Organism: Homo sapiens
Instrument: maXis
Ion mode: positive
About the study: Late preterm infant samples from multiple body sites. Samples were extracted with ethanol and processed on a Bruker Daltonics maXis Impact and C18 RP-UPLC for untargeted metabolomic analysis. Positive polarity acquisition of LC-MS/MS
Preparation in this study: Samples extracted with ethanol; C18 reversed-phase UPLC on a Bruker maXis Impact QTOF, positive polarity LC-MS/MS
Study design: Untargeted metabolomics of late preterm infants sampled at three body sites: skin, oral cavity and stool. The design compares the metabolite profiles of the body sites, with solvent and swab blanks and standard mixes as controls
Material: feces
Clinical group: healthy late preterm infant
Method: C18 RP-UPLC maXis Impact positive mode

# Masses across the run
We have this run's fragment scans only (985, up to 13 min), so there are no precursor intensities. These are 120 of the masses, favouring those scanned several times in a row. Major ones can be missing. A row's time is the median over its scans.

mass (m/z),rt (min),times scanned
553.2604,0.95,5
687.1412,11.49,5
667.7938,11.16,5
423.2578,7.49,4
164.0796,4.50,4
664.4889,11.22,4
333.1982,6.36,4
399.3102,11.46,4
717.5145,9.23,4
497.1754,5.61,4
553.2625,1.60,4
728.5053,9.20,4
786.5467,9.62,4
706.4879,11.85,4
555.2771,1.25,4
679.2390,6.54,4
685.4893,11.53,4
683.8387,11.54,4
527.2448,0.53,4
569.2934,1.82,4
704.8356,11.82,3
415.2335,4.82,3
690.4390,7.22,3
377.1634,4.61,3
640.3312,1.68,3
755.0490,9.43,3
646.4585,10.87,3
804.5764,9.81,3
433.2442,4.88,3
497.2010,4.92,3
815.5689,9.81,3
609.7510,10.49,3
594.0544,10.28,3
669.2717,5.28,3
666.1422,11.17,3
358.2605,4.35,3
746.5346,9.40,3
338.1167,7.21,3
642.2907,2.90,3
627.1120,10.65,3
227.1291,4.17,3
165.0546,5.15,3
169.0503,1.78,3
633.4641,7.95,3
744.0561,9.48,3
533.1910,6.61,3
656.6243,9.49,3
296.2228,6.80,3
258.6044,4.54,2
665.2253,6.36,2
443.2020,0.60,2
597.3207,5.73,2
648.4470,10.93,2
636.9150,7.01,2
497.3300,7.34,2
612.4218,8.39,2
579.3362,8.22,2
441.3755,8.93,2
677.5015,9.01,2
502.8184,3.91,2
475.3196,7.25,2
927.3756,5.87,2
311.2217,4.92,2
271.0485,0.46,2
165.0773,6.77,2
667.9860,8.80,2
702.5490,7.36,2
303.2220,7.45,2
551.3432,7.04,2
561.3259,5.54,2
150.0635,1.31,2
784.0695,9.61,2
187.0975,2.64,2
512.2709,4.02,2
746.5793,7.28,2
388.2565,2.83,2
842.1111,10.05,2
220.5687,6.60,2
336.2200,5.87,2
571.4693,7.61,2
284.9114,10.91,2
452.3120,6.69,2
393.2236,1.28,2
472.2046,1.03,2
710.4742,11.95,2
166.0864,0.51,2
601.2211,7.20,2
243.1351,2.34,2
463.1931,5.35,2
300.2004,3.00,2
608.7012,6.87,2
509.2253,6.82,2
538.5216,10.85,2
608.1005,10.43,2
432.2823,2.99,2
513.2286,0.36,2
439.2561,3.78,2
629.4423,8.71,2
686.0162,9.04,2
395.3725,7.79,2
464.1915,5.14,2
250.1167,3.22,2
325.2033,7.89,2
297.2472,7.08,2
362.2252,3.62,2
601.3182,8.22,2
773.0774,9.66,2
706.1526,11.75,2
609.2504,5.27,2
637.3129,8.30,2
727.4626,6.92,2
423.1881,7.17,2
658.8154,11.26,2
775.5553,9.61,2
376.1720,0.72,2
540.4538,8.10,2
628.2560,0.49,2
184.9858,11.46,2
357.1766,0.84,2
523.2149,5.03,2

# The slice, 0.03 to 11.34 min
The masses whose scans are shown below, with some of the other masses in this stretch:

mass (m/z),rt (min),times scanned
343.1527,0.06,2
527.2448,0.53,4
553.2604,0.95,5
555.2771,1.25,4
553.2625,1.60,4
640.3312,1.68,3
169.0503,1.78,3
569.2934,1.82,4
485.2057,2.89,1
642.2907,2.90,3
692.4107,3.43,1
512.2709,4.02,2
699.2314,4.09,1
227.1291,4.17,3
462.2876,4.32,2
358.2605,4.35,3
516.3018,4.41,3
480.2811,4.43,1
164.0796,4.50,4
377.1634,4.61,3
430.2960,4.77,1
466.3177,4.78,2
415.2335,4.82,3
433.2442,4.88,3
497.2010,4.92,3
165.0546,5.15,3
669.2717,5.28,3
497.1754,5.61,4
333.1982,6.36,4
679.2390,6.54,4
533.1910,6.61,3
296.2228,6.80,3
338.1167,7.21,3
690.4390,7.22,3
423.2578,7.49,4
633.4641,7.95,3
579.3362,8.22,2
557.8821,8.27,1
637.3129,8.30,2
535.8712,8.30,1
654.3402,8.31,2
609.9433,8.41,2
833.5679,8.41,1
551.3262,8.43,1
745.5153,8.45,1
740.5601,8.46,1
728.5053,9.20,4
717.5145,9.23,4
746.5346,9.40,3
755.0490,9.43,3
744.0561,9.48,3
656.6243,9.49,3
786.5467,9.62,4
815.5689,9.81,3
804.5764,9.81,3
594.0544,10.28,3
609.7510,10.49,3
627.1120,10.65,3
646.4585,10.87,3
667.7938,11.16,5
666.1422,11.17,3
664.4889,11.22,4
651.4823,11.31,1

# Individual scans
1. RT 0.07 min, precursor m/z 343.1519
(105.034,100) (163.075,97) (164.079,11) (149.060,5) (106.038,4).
Candidate ion formulas, none certain: C15H23N2O7+, score 0.27. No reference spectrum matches.

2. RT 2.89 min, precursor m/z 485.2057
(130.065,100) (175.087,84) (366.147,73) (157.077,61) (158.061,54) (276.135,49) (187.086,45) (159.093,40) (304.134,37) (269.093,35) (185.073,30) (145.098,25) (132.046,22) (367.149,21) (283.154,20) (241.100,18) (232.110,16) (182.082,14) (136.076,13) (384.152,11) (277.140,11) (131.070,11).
C24H29N4O7+; most likely C24H28N4O7 as [M+H]+. No structure assigned.
Assigned peaks:
  m/z 130.065 C9H8N+
  m/z 132.046 C8H6NO+
  m/z 136.076 C8H10NO+
  m/z 145.098 C6H13N2O2+
  m/z 157.077 C10H9N2+
  m/z 158.061 C10H8NO+
  m/z 159.093 C10H11N2+
  m/z 175.087 C10H11N2O+
  m/z 182.082 C9H12NO3+
  m/z 185.073 C11H9N2O+
  m/z 187.086 C11H11N2O+
  m/z 232.110 C12H14N3O2+
  m/z 241.100 C14H13N2O2+
  m/z 269.093 C15H13N2O3+
  m/z 276.135 C14H18N3O3+
  m/z 304.134 C20H18NO2+
  m/z 366.147 C20H20N3O4+

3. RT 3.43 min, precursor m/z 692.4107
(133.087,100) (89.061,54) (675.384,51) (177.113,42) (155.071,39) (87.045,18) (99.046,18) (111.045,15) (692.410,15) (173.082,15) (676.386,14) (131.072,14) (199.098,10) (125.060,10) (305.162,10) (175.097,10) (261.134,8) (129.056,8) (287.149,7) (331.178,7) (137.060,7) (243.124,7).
C30H62NO16+; most likely C30H58O16 as [M+NH4]+. No structure assigned.
Candidates for C30H58O16 [M+NH4]+, with the chance of each:
  OCCOCCOCCOCCOCCOCCOC1COC2C(OCCOCCOCCOCCOCCOCCO)COC12 (in silico) (0.08)
  O=C(O)CCCCC(=O)OCCOCCOCCOCCOCCOCCOCCOCCOCCOCCOCCOCCO (0.04)
  O=C(CCCCC(=O)OCCOCCOCCOCCOCCOCCO)OCCOCCOCCOCCOCCOCCO (in silico) (0.03)
  none of these (0.85)
Assigned peaks:
  m/z 87.045 C4H7O2+
  m/z 89.061 C4H9O2+
  m/z 111.045 C6H7O2+
  m/z 125.060 C7H9O2+
  m/z 129.056 C6H9O3+
  m/z 131.072 C6H11O3+
  m/z 133.087 C6H13O3+
  m/z 137.060 C8H9O2+
  m/z 155.071 C8H11O3+
  m/z 173.082 C8H13O4+
  m/z 175.097 C8H15O4+
  m/z 177.113 C8H17O4+
  m/z 199.098 C10H15O4+
  m/z 243.124 C12H19O5+
  m/z 261.134 C12H21O6+
  m/z 287.149 C14H23O6+
  m/z 305.162 C14H25O7+
  m/z 331.178 C16H27O7+
  m/z 675.384 C30H59O16+ (NH3 lost)
  m/z 692.410 C30H62NO16+ (precursor)

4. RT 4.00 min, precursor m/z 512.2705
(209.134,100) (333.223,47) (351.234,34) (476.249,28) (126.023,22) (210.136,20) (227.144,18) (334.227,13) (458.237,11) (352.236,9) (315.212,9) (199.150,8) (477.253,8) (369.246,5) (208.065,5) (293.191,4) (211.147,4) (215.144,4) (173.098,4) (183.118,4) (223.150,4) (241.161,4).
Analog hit: Taurocholic acid | CC(CCC(=O)NCCS(=O)(=O)O)C1CCC2C3C(O)CC4CC(O)CCC4(C)C3CC(O)C12C | [M+H-H2O]+ | delta +13.9793 | +O -H2. 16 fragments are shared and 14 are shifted. That gives C26H42NO7S+. The link is tentative.
Assigned peaks:
  m/z 126.023 C2H8NO3S+
  m/z 173.098 C12H13O+
  m/z 183.118 C14H15+
  m/z 199.150 C15H19+
  m/z 208.065 C7H14NO4S+
  m/z 209.134 C16H17+
  m/z 215.144 C15H19O+
  m/z 223.150 C17H19+
  m/z 227.144 C16H19O+
  m/z 241.161 C17H21O+
  m/z 333.223 C24H29O+
  m/z 476.249 C26H38NO5S+ (2 H2O lost)

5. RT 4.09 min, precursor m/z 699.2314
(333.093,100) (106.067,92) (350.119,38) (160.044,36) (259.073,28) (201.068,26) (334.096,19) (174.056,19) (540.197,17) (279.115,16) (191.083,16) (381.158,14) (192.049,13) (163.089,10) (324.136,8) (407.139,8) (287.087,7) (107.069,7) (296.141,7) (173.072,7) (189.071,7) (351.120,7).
Ion formula C32H39N6O8S2+; adduct and structure open. Class: Peptidomimetics.
Assigned peaks:
  m/z 106.067 C7H8N+
  m/z 160.044 C6H10NO2S+
  m/z 173.072 C10H9N2O+
  m/z 174.056 C10H8NO2+
  m/z 191.083 C10H11N2O2+
  m/z 192.049 C10H10NOS+

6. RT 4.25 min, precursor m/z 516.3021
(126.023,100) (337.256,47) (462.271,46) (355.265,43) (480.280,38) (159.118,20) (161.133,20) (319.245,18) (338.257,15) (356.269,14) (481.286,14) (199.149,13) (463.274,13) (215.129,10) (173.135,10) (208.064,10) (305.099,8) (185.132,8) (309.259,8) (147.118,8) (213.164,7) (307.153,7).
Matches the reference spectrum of taurohyocholic acid. Formula C26H45NO7S, ion [M+H]+, structure CC(CCC(=O)NCCS(=O)(=O)O)C1CCC2C3C(O)C(O)C4CC(O)CCC4(C)C3CCC12C.
Assigned peaks:
  m/z 126.023 C2H8NO3S+
  m/z 147.118 C11H15+
  m/z 159.118 C12H15+
  m/z 161.133 C12H17+
  m/z 173.135 C10H21S+
  m/z 185.132 C14H17+
  m/z 199.149 C15H19+
  m/z 208.064 C7H14NO4S+ (piece *C(C)CCC(=O)NCCS(=O)(=O)O)
  m/z 213.164 C16H21+
  m/z 309.259 C23H33+
  m/z 462.271 C26H40NO4S+ (3 H2O lost)
  m/z 480.280 C26H42NO5S+ (2 H2O lost)

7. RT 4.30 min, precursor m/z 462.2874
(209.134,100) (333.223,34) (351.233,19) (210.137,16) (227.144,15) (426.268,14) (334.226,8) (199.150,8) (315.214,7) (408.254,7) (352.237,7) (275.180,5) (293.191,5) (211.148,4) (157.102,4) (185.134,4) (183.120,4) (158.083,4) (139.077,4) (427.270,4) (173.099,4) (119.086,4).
C26H40NO6+; most likely C26H39NO6 as [M+H]+. No structure assigned. Class: Steroids and steroid derivatives.
Candidates for C26H39NO6 [M+H]+, with the chance of each:
  CC(CCC(=O)NCC(=O)O)C1CCC2C3C(O)CC4=CC(=O)CCC4(C)C3CC(O)C12C (in silico) (0.10)
  none of these (0.90)
Assigned peaks:
  m/z 157.102 C12H13+
  m/z 158.083 C7H12NO3+
  m/z 185.134 C14H17+
  m/z 199.150 C15H19+
  m/z 209.134 C16H17+
  m/z 211.148 C16H19+
  m/z 227.144 C16H19O+
  m/z 315.214 C24H27+
  m/z 333.223 C24H29O+
  m/z 351.233 C24H31O2+
  m/z 408.254 C26H34NO3+ (3 H2O lost)
  m/z 426.268 C26H36NO4+ (2 H2O lost)

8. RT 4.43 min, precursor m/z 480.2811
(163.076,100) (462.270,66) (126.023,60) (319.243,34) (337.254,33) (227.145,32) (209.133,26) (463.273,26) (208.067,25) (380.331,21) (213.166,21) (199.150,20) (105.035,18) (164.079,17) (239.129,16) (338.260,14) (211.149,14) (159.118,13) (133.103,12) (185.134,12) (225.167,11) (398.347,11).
Appears at about the same time as scan 6, and together they fit one molecule, C26H45NO7S, as [M+H]+ there and [M+H-2H2O]+ here. The ion is then C26H42NO5S+.
Assigned peaks:
  m/z 105.035 C7H5O+
  m/z 126.023 C2H8NO3S+
  m/z 133.103 C10H13+
  m/z 159.118 C12H15+
  m/z 163.076 C10H11O2+
  m/z 185.134 C14H17+
  m/z 199.150 C15H19+
  m/z 209.133 C16H17+
  m/z 211.149 C16H19+
  m/z 225.167 C14H25S+
  m/z 227.145 C16H19O+
  m/z 239.129 C13H19O4+
  m/z 319.243 C24H31+
  m/z 337.254 C24H33O+
  m/z 462.270 C26H40NO4S+ (H2O lost)

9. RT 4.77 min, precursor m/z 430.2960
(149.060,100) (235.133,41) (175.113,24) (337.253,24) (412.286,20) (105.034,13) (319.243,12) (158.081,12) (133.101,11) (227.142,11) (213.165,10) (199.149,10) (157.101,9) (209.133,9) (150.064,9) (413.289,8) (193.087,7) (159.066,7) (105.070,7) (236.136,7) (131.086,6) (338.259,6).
Ion formula C26H40NO4+; adduct and structure open. Class: Steroids and steroid derivatives.
Assigned peaks:
  m/z 105.034 C7H5O+
  m/z 105.070 C8H9+
  m/z 131.086 C10H11+
  m/z 133.101 C10H13+
  m/z 149.060 C9H9O2+
  m/z 157.101 C12H13+
  m/z 158.081 C7H12NO3+
  m/z 159.066 C7H11O4+
  m/z 175.113 C12H15O+
  m/z 193.087 C11H13O3+
  m/z 199.149 C15H19+
  m/z 209.133 C16H17+
  m/z 213.165 C16H21+
  m/z 227.142 C16H19O+
  m/z 235.133 C14H19O3+
  m/z 319.243 C24H31+
  m/z 337.253 C24H33O+ (C2H7NO3 lost)
  m/z 412.286 C26H38NO3+ (H2O lost)

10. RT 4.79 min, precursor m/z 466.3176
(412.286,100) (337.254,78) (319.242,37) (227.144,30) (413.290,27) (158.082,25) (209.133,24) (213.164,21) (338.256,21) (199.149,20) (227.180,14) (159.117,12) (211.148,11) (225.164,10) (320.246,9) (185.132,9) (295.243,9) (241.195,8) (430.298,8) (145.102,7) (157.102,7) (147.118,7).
Neutral formula C26H43NO6 ([M+H]+); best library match glycocholic acid, SMILES C1(O)CC2CC(O)CCC2(C)C2CC(O)C3(C)C(C(C)CCC(=O)NCC(=O)O)CCC3C12.
Assigned peaks:
  m/z 145.102 C11H13+
  m/z 147.118 C11H15+
  m/z 157.102 C12H13+
  m/z 158.082 C7H12NO3+ (piece *C(C)CCC(=O)NCC(=O)O)
  m/z 159.117 C12H15+
  m/z 185.132 C14H17+
  m/z 199.149 C15H19+
  m/z 209.133 C16H17+
  m/z 211.148 C16H19+
  m/z 213.164 C16H21+
  m/z 225.164 C17H21+
  m/z 227.144 C16H19O+
  m/z 227.180 C17H23+
  m/z 241.195 C18H25+
  m/z 319.242 C24H31+
  m/z 337.254 C24H33O+
  m/z 412.286 C26H38NO3+ (3 H2O lost)
  m/z 430.298 C26H40NO4+ (2 H2O lost)

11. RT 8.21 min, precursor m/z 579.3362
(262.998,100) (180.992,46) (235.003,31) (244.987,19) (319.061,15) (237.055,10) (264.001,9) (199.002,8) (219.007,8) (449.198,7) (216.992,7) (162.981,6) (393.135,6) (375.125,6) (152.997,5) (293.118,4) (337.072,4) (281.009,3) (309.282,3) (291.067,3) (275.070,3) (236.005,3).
Best ion formula, uncertain: C28H52O10P+. This scan alone may not settle the call.

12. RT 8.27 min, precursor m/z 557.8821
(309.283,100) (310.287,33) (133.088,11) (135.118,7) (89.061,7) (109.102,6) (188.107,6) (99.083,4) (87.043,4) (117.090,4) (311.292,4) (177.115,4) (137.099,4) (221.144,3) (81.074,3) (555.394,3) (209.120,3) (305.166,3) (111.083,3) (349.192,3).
Low-mass fragments fit 135.118 C10H15+, 109.102 C8H13+, 89.061 C4H9O2+. No confident formula. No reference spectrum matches.

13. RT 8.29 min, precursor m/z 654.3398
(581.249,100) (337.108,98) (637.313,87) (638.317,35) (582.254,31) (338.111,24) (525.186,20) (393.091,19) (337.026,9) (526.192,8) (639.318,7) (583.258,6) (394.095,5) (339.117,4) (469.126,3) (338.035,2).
Mass differences fit NH3 to 637.313. No confident formula. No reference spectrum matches.

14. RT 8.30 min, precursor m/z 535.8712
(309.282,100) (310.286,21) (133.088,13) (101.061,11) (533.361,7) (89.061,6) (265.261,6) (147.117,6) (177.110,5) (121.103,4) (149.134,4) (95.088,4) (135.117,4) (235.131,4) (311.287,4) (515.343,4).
Low-mass fragments fit 147.117 C11H15+, 101.061 C5H9O2+, 89.061 C4H9O2+. No confident formula. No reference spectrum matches.

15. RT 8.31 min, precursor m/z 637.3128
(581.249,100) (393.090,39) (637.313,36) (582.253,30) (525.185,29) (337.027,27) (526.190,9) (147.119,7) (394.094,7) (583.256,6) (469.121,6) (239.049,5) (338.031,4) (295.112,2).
Mass differences fit C4H8 to 581.249. Low-mass fragments fit 147.119 C11H15+. No confident formula. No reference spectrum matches.

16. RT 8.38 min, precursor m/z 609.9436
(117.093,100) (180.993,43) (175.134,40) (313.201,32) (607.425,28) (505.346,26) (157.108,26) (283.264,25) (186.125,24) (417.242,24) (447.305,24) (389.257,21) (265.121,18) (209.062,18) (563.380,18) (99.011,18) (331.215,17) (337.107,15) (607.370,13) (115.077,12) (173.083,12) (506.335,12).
Low-mass fragments fit 117.093 C6H13O2+, 115.077 C6H11O2+. No confident formula. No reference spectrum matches.

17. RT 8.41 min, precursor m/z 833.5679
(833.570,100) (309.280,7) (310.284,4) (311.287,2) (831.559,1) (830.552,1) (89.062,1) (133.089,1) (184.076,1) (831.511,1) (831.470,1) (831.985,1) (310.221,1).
Best ion formula, uncertain: C42H82NaO14+. Another ion of the same compound would help confirm this.

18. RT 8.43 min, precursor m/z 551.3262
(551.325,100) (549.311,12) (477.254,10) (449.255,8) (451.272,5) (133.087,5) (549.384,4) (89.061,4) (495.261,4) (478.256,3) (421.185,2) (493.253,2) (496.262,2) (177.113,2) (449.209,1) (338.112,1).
Best ion formula, uncertain: C33H44FN2O4+. This scan alone may not settle the call.
Candidates for C33H43FN2O4 [M+H]+, with the chance of each:
  Cc1nc2c(cc(C3CCC(C)(C)CC3)n2C)c(-c2cc(F)c3c(c2C)CCCO3)c1C(OC(C)(C)C)C(=O)O (0.27)
  none of these (0.73)
Assigned peaks:
  m/z 421.185 C26H26FO4+
  m/z 477.254 C29H34FN2O3+ (C4H10O lost)
  m/z 493.253 C29H34FN2O4+ (C4H10 lost)
  m/z 551.325 C33H44FN2O4+ (precursor)

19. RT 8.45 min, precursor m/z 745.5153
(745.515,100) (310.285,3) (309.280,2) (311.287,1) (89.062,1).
Best ion formula, uncertain: C38H74NaO12+. Another ion of the same compound would help confirm this.

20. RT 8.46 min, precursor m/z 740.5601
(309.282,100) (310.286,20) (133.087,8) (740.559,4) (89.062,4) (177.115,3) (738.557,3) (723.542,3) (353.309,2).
Best ion formula, uncertain: C38H78NO12+. This scan alone may not settle the call.
Candidates for C38H74O12 [M+NH4]+, with the chance of each:
  CCCCCCCCC=CCCCCCCCC(=O)OCCOCCOCCOCCOCCOCCOCCOCCOCCOCCO (in silico) (0.14)
  none of these (0.86)
Assigned peaks:
  m/z 133.087 C6H13O3+
  m/z 309.282 C20H37O2+

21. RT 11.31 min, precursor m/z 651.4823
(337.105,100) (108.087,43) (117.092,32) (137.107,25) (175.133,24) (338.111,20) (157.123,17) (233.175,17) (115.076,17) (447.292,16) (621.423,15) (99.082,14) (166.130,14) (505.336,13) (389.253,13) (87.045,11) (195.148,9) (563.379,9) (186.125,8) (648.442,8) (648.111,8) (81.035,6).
Low-mass fragments fit 99.082 C6H11O+, 87.045 C4H7O2+, 81.035 C5H5O+. No confident formula. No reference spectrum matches.

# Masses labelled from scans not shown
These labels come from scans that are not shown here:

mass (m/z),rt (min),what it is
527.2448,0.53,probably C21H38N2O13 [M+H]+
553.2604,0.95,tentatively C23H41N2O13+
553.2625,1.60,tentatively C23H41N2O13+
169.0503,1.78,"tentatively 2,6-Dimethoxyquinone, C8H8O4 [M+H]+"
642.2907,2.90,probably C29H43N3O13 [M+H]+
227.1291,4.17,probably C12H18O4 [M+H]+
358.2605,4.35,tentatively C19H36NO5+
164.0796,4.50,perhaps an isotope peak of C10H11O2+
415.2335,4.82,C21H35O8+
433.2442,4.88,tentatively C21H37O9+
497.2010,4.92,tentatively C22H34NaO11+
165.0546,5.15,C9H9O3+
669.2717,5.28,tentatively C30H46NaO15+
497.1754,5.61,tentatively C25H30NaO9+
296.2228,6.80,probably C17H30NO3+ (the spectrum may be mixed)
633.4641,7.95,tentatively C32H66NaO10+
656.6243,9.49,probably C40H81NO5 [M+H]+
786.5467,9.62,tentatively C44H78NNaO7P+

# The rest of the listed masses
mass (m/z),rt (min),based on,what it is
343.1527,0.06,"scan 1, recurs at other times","unassigned (perhaps background, or a peak's tail)"
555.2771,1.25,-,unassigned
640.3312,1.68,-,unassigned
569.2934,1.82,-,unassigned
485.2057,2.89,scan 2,probably C24H28N4O7 [M+H]+
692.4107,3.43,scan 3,probably C30H58O16 [M+NH4]+
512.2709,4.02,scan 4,C26H42NO7S+
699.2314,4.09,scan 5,C32H39N6O8S2+
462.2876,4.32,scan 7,probably C26H39NO6 [M+H]+
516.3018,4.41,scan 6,"putatively taurohyocholic acid, C26H45NO7S [M+H]+"
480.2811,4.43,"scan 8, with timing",probably [M+H-2H2O]+ of the molecule that gives 516.3018 (putatively taurohyocholic acid)
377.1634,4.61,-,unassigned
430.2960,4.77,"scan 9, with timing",probably [M+H-2H2O]+ of the molecule that gives 466.3177 (putatively glycocholic acid)
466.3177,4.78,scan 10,"putatively glycocholic acid, C26H43NO6 [M+H]+"
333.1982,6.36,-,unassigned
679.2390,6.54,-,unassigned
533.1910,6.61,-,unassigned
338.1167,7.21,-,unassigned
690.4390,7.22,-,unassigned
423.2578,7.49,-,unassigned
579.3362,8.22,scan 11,tentatively C28H52O10P+
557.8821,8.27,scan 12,unassigned
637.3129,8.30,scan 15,unassigned
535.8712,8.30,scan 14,unassigned
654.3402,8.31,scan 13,unassigned
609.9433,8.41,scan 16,unassigned
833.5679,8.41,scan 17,tentatively C42H82NaO14+
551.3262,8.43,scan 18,tentatively C33H44FN2O4+
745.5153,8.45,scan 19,tentatively C38H74NaO12+
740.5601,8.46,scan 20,tentatively C38H78NO12+
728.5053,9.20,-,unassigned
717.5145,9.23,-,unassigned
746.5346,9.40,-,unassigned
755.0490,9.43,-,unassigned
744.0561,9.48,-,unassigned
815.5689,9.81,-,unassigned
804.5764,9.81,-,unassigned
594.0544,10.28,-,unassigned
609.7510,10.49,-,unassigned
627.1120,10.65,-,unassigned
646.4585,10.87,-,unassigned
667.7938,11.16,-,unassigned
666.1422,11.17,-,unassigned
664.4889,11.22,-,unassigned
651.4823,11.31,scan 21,unassigned

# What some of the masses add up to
- At 4.41 min, 2 masses probably come from one molecule, putatively taurohyocholic acid (C26H45NO7S): 516.3018 [M+H]+ and 480.2811 [M+H-2H2O]+.
- At 4.78 min, 2 masses probably come from one molecule, putatively glycocholic acid (C26H43NO6): 466.3177 [M+H]+ and 430.2960 [M+H-2H2O]+.